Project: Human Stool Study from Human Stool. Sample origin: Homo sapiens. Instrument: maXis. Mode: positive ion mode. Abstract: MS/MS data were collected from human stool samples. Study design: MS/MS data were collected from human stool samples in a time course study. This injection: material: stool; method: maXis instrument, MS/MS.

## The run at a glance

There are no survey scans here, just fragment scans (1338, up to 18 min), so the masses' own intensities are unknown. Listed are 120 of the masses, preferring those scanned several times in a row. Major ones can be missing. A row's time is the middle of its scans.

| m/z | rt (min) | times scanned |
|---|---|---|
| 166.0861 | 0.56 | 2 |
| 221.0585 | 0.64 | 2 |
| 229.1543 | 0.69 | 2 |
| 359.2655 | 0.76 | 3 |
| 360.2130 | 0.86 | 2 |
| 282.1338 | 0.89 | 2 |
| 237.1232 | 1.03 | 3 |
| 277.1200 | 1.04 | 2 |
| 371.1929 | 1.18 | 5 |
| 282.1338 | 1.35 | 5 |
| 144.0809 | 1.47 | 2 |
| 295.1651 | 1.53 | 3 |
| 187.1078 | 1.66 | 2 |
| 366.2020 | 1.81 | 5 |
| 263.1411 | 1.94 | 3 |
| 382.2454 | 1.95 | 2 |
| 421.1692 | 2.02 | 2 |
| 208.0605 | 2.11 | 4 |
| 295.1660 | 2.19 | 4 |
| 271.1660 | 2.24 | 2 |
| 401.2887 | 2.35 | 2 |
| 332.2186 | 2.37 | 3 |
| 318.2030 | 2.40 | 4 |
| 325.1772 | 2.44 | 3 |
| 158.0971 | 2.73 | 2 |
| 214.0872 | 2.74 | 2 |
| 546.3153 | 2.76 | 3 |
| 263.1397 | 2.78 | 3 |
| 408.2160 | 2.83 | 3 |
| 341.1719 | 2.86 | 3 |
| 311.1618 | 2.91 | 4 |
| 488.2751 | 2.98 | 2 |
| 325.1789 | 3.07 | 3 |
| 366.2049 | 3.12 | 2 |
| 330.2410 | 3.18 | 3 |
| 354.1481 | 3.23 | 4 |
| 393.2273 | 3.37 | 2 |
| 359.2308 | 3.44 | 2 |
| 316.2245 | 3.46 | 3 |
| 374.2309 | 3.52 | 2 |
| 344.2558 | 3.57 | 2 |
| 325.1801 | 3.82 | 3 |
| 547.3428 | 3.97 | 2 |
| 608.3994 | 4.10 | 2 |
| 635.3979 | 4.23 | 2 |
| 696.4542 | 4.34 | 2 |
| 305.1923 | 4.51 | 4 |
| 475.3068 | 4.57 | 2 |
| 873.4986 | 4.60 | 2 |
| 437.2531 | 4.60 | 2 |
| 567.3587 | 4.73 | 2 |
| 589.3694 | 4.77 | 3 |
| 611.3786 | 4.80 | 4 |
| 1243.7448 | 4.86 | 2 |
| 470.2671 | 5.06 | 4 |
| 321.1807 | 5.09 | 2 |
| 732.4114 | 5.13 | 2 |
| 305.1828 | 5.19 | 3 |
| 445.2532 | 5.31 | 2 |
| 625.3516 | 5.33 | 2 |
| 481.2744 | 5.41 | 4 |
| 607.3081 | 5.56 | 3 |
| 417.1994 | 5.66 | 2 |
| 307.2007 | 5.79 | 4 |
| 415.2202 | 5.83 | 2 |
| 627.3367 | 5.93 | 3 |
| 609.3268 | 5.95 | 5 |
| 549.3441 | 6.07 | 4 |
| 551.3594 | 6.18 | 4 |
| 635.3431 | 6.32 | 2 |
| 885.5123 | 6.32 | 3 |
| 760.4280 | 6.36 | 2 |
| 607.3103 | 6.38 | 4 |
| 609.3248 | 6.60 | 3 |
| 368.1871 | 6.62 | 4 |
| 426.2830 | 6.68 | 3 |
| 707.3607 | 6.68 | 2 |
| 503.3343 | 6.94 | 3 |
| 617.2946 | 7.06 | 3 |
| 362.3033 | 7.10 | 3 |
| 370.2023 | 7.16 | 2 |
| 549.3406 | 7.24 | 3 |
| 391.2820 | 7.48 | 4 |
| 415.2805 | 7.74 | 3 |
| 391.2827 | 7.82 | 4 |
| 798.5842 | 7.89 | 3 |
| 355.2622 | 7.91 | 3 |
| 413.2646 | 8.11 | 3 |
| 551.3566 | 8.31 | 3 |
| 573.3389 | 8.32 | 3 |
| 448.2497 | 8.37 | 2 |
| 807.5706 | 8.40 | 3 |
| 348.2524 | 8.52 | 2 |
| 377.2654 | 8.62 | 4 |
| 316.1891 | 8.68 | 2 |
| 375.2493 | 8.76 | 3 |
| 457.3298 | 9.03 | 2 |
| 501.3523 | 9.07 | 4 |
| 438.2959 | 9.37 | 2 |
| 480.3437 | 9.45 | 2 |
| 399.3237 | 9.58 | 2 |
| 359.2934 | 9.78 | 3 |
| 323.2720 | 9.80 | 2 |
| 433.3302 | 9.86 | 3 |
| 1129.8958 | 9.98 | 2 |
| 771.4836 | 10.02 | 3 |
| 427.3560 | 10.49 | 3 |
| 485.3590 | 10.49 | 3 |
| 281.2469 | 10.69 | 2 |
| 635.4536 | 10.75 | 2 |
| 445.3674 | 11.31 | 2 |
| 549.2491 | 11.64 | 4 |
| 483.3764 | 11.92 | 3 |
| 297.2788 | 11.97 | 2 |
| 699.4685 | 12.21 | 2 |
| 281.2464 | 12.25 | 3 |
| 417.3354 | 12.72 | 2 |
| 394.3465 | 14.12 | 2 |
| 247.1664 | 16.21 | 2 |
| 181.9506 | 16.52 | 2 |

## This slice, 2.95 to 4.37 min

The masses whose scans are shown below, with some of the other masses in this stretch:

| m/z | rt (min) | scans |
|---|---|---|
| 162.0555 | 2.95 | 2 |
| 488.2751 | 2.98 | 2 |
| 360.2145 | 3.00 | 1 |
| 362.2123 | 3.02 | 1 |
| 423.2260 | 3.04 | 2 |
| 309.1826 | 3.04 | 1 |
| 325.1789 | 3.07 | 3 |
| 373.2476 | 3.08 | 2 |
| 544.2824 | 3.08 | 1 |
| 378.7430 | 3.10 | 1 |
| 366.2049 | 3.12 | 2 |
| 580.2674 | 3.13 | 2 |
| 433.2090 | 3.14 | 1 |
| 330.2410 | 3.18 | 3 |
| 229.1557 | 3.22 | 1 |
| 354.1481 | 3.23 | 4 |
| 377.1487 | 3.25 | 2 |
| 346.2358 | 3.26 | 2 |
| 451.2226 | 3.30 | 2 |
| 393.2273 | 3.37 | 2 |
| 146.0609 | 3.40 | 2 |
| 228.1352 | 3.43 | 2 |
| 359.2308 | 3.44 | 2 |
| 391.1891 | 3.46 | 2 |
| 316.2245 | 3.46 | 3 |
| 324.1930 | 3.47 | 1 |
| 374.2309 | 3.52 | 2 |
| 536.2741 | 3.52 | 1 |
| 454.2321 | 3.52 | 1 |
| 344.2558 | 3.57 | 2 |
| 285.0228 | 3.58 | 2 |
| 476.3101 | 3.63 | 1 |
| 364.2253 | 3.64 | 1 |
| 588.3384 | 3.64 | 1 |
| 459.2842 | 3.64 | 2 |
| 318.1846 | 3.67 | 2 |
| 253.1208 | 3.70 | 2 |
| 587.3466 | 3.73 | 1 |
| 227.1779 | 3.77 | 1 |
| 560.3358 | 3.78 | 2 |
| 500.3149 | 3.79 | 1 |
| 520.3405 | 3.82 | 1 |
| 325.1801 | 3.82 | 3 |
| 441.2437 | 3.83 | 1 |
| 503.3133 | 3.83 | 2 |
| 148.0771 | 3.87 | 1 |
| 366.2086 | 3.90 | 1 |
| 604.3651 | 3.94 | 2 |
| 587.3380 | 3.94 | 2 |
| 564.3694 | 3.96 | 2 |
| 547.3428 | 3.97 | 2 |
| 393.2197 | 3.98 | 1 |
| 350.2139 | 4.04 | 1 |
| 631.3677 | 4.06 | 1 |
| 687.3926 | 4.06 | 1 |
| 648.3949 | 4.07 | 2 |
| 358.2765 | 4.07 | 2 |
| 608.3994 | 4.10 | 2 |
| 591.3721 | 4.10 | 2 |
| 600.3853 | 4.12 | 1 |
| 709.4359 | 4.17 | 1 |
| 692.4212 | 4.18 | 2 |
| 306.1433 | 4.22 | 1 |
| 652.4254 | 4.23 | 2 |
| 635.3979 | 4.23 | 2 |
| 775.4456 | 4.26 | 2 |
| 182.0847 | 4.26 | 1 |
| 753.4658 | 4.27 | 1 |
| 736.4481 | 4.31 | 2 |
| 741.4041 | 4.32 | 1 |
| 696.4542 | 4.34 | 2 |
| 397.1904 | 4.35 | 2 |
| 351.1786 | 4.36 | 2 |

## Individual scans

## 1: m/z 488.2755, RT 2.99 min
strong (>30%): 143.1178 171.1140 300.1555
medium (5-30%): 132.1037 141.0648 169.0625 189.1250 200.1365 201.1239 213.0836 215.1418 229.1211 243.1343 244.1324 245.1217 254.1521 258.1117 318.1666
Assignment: Low-mass fragments fit 143.1178 C7H15N2O+. No formula scored well. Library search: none.

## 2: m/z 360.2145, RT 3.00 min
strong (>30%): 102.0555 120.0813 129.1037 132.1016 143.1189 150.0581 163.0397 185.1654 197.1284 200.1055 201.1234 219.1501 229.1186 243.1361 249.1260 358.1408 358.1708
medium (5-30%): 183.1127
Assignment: Low-mass fragments fit 120.0813 C8H10N+, 102.0555 C4H8NO2+. No formula scored well. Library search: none.

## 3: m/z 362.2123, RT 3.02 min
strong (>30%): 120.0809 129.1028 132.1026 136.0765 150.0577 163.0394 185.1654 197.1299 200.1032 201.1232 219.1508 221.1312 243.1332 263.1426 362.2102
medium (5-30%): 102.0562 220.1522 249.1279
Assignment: Low-mass fragments fit 129.1028 C6H13N2O+, 120.0809 C8H10N+. No formula scored well. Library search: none.

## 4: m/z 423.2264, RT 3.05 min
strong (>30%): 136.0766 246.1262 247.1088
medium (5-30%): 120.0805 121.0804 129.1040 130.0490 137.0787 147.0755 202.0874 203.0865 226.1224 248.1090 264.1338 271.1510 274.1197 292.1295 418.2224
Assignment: Low-mass fragments fit 130.0490 C5H8NO3+, 120.0805 C8H10N+. No formula scored well. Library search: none.

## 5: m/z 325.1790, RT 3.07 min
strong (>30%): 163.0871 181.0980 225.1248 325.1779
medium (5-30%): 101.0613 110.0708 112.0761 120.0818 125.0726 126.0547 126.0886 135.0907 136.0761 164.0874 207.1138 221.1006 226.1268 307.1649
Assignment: Low-mass fragments fit 136.0761 C8H10NO+, 112.0761 C6H10NO+. No formula scored well. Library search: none.

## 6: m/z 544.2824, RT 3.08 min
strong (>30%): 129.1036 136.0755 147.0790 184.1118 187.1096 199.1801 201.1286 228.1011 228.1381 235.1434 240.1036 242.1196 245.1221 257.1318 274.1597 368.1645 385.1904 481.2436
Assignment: No formula scored well. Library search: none.

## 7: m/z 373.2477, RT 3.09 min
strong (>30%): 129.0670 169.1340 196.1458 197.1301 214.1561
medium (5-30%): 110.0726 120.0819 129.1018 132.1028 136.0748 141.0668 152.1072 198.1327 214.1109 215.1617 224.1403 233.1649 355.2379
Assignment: Ion formula probably C22H33N2O3+. This scan alone may not settle the call. Confidence 0.73.
Assigned peaks:
- 355.2379 C22H31N2O2+ (loss of H2O)
- 233.1649 C14H21N2O+
- 224.1403 C16H18N+
- 214.1561 C15H20N+
- 197.1301 C15H17+
- 152.1072 C9H14NO+
- 136.0748 C8H10NO+
- 129.1018 C6H13N2O+

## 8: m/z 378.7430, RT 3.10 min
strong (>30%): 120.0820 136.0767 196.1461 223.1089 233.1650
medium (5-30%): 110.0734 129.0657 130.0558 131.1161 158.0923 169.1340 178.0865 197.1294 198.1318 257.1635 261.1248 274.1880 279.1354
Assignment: No formula scored well. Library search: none.

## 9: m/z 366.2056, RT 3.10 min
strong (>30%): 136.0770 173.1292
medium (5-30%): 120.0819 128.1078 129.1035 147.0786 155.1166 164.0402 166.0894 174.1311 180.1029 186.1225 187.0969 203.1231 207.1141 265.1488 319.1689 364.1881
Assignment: Ion formula probably C23H28NO3+. This ion alone may not settle the call.

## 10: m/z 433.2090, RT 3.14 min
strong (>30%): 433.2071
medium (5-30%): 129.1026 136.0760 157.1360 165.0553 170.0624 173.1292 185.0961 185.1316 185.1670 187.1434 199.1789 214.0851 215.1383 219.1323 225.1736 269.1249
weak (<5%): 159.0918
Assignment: Low-mass fragments fit 136.0760 C8H10NO+, 129.1026 C6H13N2O+. No formula scored well. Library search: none.

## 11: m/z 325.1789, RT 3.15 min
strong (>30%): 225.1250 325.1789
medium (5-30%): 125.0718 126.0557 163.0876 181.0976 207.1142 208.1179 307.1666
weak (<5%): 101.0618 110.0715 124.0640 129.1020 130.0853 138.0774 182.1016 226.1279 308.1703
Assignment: Ion formula probably C21H25O3+. This scan alone may not settle the call. Confidence 0.82.
Assigned peaks:
- 325.1789 C21H25O3+ (precursor)
- 307.1666 C21H23O2+ (loss of H2O)
- 225.1250 C16H17O+
- 207.1142 C16H15+

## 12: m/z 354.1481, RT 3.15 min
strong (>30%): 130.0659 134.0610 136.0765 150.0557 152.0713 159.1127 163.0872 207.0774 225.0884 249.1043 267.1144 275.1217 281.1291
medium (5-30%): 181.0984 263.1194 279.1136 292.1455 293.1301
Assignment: No formula scored well. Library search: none.

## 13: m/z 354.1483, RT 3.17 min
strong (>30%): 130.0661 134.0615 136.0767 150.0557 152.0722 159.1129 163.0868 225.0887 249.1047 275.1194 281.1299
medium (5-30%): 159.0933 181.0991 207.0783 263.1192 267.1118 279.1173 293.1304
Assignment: Mass differences fit C2H5NO2 to 279.1173. No formula scored well. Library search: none.

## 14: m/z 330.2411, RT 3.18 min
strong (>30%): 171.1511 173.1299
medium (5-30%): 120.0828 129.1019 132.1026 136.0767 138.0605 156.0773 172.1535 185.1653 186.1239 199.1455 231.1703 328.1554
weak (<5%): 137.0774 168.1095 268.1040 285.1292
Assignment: Ion formula probably C21H32NO2+. Much of the strong signal is not assigned to this ion.

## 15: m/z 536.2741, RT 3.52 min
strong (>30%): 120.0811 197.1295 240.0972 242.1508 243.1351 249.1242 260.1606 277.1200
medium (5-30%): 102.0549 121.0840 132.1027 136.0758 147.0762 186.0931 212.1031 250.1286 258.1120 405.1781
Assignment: Low-mass fragments fit 136.0758 C8H10NO+, 120.0811 C8H10N+, 102.0549 C4H8NO2+. No formula scored well. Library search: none.

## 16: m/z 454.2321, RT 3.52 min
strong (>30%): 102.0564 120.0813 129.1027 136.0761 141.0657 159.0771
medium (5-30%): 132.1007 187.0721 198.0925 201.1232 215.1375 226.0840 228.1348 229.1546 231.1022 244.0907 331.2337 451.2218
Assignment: Low-mass fragments fit 136.0761 C8H10NO+, 129.1027 C6H13N2O+, 120.0813 C8H10N+. Ranked ion formulas (unconfirmed): C25H32N3O5+, score 0.23. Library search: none.

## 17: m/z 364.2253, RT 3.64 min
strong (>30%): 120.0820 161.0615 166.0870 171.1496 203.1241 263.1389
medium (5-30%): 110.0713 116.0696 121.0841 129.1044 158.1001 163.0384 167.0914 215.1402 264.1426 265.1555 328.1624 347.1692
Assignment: Low-mass fragments fit 171.1496 C9H19N2O+, 116.0696 C5H10NO2+. No formula scored well. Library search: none.

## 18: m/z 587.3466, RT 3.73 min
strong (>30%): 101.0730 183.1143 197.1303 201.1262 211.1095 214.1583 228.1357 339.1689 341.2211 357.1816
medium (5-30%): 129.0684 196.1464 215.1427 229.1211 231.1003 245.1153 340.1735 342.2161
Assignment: No formula scored well. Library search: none.

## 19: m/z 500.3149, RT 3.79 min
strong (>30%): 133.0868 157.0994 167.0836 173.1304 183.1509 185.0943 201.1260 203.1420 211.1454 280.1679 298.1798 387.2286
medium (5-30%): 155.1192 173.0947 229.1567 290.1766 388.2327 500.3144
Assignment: No formula scored well. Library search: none.

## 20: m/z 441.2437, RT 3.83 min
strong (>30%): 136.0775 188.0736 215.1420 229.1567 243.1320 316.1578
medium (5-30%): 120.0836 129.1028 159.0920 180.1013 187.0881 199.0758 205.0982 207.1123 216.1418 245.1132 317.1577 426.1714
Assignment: Low-mass fragments fit 129.1028 C6H13N2O+. No formula scored well. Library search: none.

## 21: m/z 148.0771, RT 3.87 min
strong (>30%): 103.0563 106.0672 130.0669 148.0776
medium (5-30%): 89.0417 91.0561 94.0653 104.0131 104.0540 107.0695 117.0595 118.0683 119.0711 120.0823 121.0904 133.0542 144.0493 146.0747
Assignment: Ion formula probably C6H14NOS+. The call may need more than this one scan. Confidence 0.65.
Assigned peaks:
- 130.0669 C6H12NS+ (loss of H2O)
- 120.0823 C5H14NS+ (loss of CO)
- 118.0683 C5H12NS+ (loss of CH2O)
- 106.0672 C4H12NS+ (loss of C2H2O)
- 103.0563 C5H11S+ (loss of CH3NO)
- 94.0653 C6H8N+
- 91.0561 C4H11S+ (loss of C2H3NO)
- 89.0417 C4H9S+ (loss of C2H5NO)

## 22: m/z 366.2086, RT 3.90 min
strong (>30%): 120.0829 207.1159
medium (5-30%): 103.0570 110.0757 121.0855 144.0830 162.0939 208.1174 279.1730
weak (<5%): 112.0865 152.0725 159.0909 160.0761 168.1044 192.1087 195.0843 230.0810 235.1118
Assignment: Ranked ion formulas (unconfirmed): C20H32NO3S+, score 0.43. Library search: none.

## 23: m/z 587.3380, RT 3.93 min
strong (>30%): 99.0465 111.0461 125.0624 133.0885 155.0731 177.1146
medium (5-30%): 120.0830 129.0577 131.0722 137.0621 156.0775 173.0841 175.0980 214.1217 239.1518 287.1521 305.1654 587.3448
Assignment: Ion formula probably C26H47N6O9+. This scan alone may not settle the call. Confidence 0.62.
Assigned peaks:
- 305.1654 C20H21N2O+
- 239.1518 C16H19N2+
- 214.1217 C14H16NO+

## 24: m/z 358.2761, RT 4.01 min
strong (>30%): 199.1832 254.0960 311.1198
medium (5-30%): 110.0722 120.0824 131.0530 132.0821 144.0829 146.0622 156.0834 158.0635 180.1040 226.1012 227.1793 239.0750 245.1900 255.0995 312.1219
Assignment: No formula scored well. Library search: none.

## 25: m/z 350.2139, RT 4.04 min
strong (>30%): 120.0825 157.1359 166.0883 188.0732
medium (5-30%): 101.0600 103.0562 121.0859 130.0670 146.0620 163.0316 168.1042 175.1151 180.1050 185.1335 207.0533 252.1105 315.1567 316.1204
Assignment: Ion formula probably C20H32NO2S+. Confidence 0.84.
Assigned peaks:
- 188.0732 C8H14NO2S+
- 185.1335 C11H21S+
- 180.1050 C7H18NO2S+
- 175.1151 C9H19OS+
- 166.0883 C6H16NO2S+
- 146.0620 C6H12NOS+
- 130.0670 C6H12NS+
- 120.0825 C5H14NS+
- 103.0562 C5H11S+
- 101.0600 C5H9O2+

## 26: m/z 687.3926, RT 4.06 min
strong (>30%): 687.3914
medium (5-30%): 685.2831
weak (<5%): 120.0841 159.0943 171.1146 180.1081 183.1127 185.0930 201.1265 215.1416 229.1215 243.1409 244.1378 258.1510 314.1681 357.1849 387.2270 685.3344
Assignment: No formula scored well. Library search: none.

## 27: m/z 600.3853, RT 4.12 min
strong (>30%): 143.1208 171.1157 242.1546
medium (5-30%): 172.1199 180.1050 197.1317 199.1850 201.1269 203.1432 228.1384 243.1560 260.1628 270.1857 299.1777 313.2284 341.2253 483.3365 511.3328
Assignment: Low-mass fragments fit 171.1157 C13H15+. No formula scored well. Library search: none.

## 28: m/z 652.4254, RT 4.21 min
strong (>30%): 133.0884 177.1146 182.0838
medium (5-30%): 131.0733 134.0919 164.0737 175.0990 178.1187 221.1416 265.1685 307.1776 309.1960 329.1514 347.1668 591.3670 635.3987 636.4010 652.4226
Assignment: Ion formula probably C32H62NO12+. The call may need more than this one scan. Confidence 0.62.
Assigned peaks:
- 652.4226 C32H62NO12+ (precursor)
- 635.3987 C32H59O12+ (loss of NH3)
- 591.3670 C30H55O11+ (loss of C2H7NO)
- 347.1668 C16H27O8+
- 329.1514 C23H21O2+

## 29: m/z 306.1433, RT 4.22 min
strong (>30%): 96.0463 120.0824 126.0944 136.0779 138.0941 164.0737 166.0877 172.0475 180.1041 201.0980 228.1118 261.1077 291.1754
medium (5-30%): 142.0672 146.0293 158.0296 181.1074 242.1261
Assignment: Mass differences fit CH2O2 + H2O to 242.1261. No formula scored well. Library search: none.

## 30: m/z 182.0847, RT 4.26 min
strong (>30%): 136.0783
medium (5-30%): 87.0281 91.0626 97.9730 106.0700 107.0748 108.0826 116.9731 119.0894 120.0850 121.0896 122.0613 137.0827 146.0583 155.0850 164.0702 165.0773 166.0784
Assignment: Mass differences fit CH2O2 to 136.0783. Ranked ion formulas (unconfirmed): C6H16NO3S+, score 0.35. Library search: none.

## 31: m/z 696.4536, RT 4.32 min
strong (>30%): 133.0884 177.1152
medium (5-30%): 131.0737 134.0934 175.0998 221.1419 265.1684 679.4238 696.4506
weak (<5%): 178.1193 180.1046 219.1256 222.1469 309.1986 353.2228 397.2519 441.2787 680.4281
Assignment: Ion formula probably C34H66NO13+. The call may need more than this one scan. Confidence 0.61.
Assigned peaks:
- 696.4506 C34H66NO13+ (precursor)
- 679.4238 C34H63O13+ (loss of NH3)

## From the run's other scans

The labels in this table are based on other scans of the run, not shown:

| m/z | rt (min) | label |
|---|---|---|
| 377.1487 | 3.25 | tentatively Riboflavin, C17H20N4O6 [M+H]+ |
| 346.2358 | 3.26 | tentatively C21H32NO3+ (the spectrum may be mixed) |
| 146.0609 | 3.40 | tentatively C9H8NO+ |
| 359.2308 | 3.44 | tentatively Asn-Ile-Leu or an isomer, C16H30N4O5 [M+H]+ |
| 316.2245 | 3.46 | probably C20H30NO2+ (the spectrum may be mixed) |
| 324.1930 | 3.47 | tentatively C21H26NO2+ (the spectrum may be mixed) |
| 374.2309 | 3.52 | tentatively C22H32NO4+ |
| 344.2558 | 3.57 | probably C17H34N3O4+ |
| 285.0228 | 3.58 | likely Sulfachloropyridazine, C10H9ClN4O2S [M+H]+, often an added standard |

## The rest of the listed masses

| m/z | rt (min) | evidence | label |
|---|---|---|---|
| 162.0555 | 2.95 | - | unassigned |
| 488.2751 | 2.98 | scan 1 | unassigned |
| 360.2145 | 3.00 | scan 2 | unassigned |
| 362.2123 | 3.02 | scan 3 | unassigned |
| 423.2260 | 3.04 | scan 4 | unassigned |
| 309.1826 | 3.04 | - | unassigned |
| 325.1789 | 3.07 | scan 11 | tentatively C21H25O3+ |
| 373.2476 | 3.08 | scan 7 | tentatively C22H33N2O3+ |
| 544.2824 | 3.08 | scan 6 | unassigned |
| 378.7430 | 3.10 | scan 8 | unassigned |
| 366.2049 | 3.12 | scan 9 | tentatively C23H28NO3+ |
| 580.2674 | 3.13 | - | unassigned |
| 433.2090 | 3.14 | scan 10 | unassigned |
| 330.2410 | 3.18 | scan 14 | tentatively C21H32NO2+ (the spectrum may be mixed) |
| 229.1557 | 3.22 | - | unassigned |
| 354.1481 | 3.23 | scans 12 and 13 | unassigned |
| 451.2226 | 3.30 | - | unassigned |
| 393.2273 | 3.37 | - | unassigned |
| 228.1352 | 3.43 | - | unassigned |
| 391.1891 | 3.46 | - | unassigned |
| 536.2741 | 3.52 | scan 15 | unassigned |
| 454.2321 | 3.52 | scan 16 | unassigned |
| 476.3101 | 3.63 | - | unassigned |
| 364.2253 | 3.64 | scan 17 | unassigned |
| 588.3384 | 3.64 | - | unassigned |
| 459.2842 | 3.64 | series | likely a PEG-type polymer or detergent, one of a series 44.026 Da apart in neutral mass |
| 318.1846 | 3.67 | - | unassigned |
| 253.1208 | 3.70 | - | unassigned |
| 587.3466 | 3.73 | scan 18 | unassigned |
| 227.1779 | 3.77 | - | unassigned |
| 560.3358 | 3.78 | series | likely a PEG-type polymer or detergent, one of a series 44.026 Da apart in neutral mass |
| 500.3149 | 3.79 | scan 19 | unassigned |
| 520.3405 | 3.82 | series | likely a PEG-type polymer or detergent, one of a series 44.026 Da apart in neutral mass |
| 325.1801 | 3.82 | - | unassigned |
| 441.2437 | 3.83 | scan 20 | unassigned |
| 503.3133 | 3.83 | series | likely a PEG-type polymer or detergent, one of a series 44.026 Da apart in neutral mass |
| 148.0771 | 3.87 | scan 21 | tentatively C6H14NOS+ |
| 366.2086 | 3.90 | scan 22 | unassigned |
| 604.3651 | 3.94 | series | likely a PEG-type polymer or detergent, one of a series 44.026 Da apart in neutral mass |
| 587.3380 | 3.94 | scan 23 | tentatively C26H47N6O9+ |
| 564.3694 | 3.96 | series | likely a PEG-type polymer or detergent, one of a series 44.026 Da apart in neutral mass |
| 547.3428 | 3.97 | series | likely a PEG-type polymer or detergent, one of a series 44.026 Da apart in neutral mass |
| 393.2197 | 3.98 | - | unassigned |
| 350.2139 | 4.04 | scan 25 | tentatively C20H32NO2S+ |
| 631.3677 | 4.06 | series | likely a PEG-type polymer or detergent, one of a series 44.026 Da apart in neutral mass |
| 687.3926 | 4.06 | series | likely a PEG-type polymer or detergent, one of a series 44.026 Da apart in neutral mass |
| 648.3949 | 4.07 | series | likely a PEG-type polymer or detergent, one of a series 44.026 Da apart in neutral mass |
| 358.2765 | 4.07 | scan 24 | unassigned |
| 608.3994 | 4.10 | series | likely a PEG-type polymer or detergent, one of a series 44.026 Da apart in neutral mass |
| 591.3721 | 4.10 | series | likely a PEG-type polymer or detergent, one of a series 44.026 Da apart in neutral mass |
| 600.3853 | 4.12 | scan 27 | unassigned |
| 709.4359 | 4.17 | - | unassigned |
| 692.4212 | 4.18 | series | likely a PEG-type polymer or detergent, one of a series 44.026 Da apart in neutral mass |
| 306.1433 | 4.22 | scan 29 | unassigned |
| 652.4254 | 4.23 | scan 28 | tentatively C32H62NO12+, in a PEG-type series, so probably a contaminant |
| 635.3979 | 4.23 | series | likely a PEG-type polymer or detergent, one of a series 44.026 Da apart in neutral mass |
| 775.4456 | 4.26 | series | likely a PEG-type polymer or detergent, one of a series 44.026 Da apart in neutral mass |
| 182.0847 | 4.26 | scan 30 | unassigned |
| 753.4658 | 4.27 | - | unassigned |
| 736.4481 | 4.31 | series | likely a PEG-type polymer or detergent, one of a series 44.026 Da apart in neutral mass |
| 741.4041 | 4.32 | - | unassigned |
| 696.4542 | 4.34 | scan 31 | tentatively C34H66NO13+, in a PEG-type series, so probably a contaminant |
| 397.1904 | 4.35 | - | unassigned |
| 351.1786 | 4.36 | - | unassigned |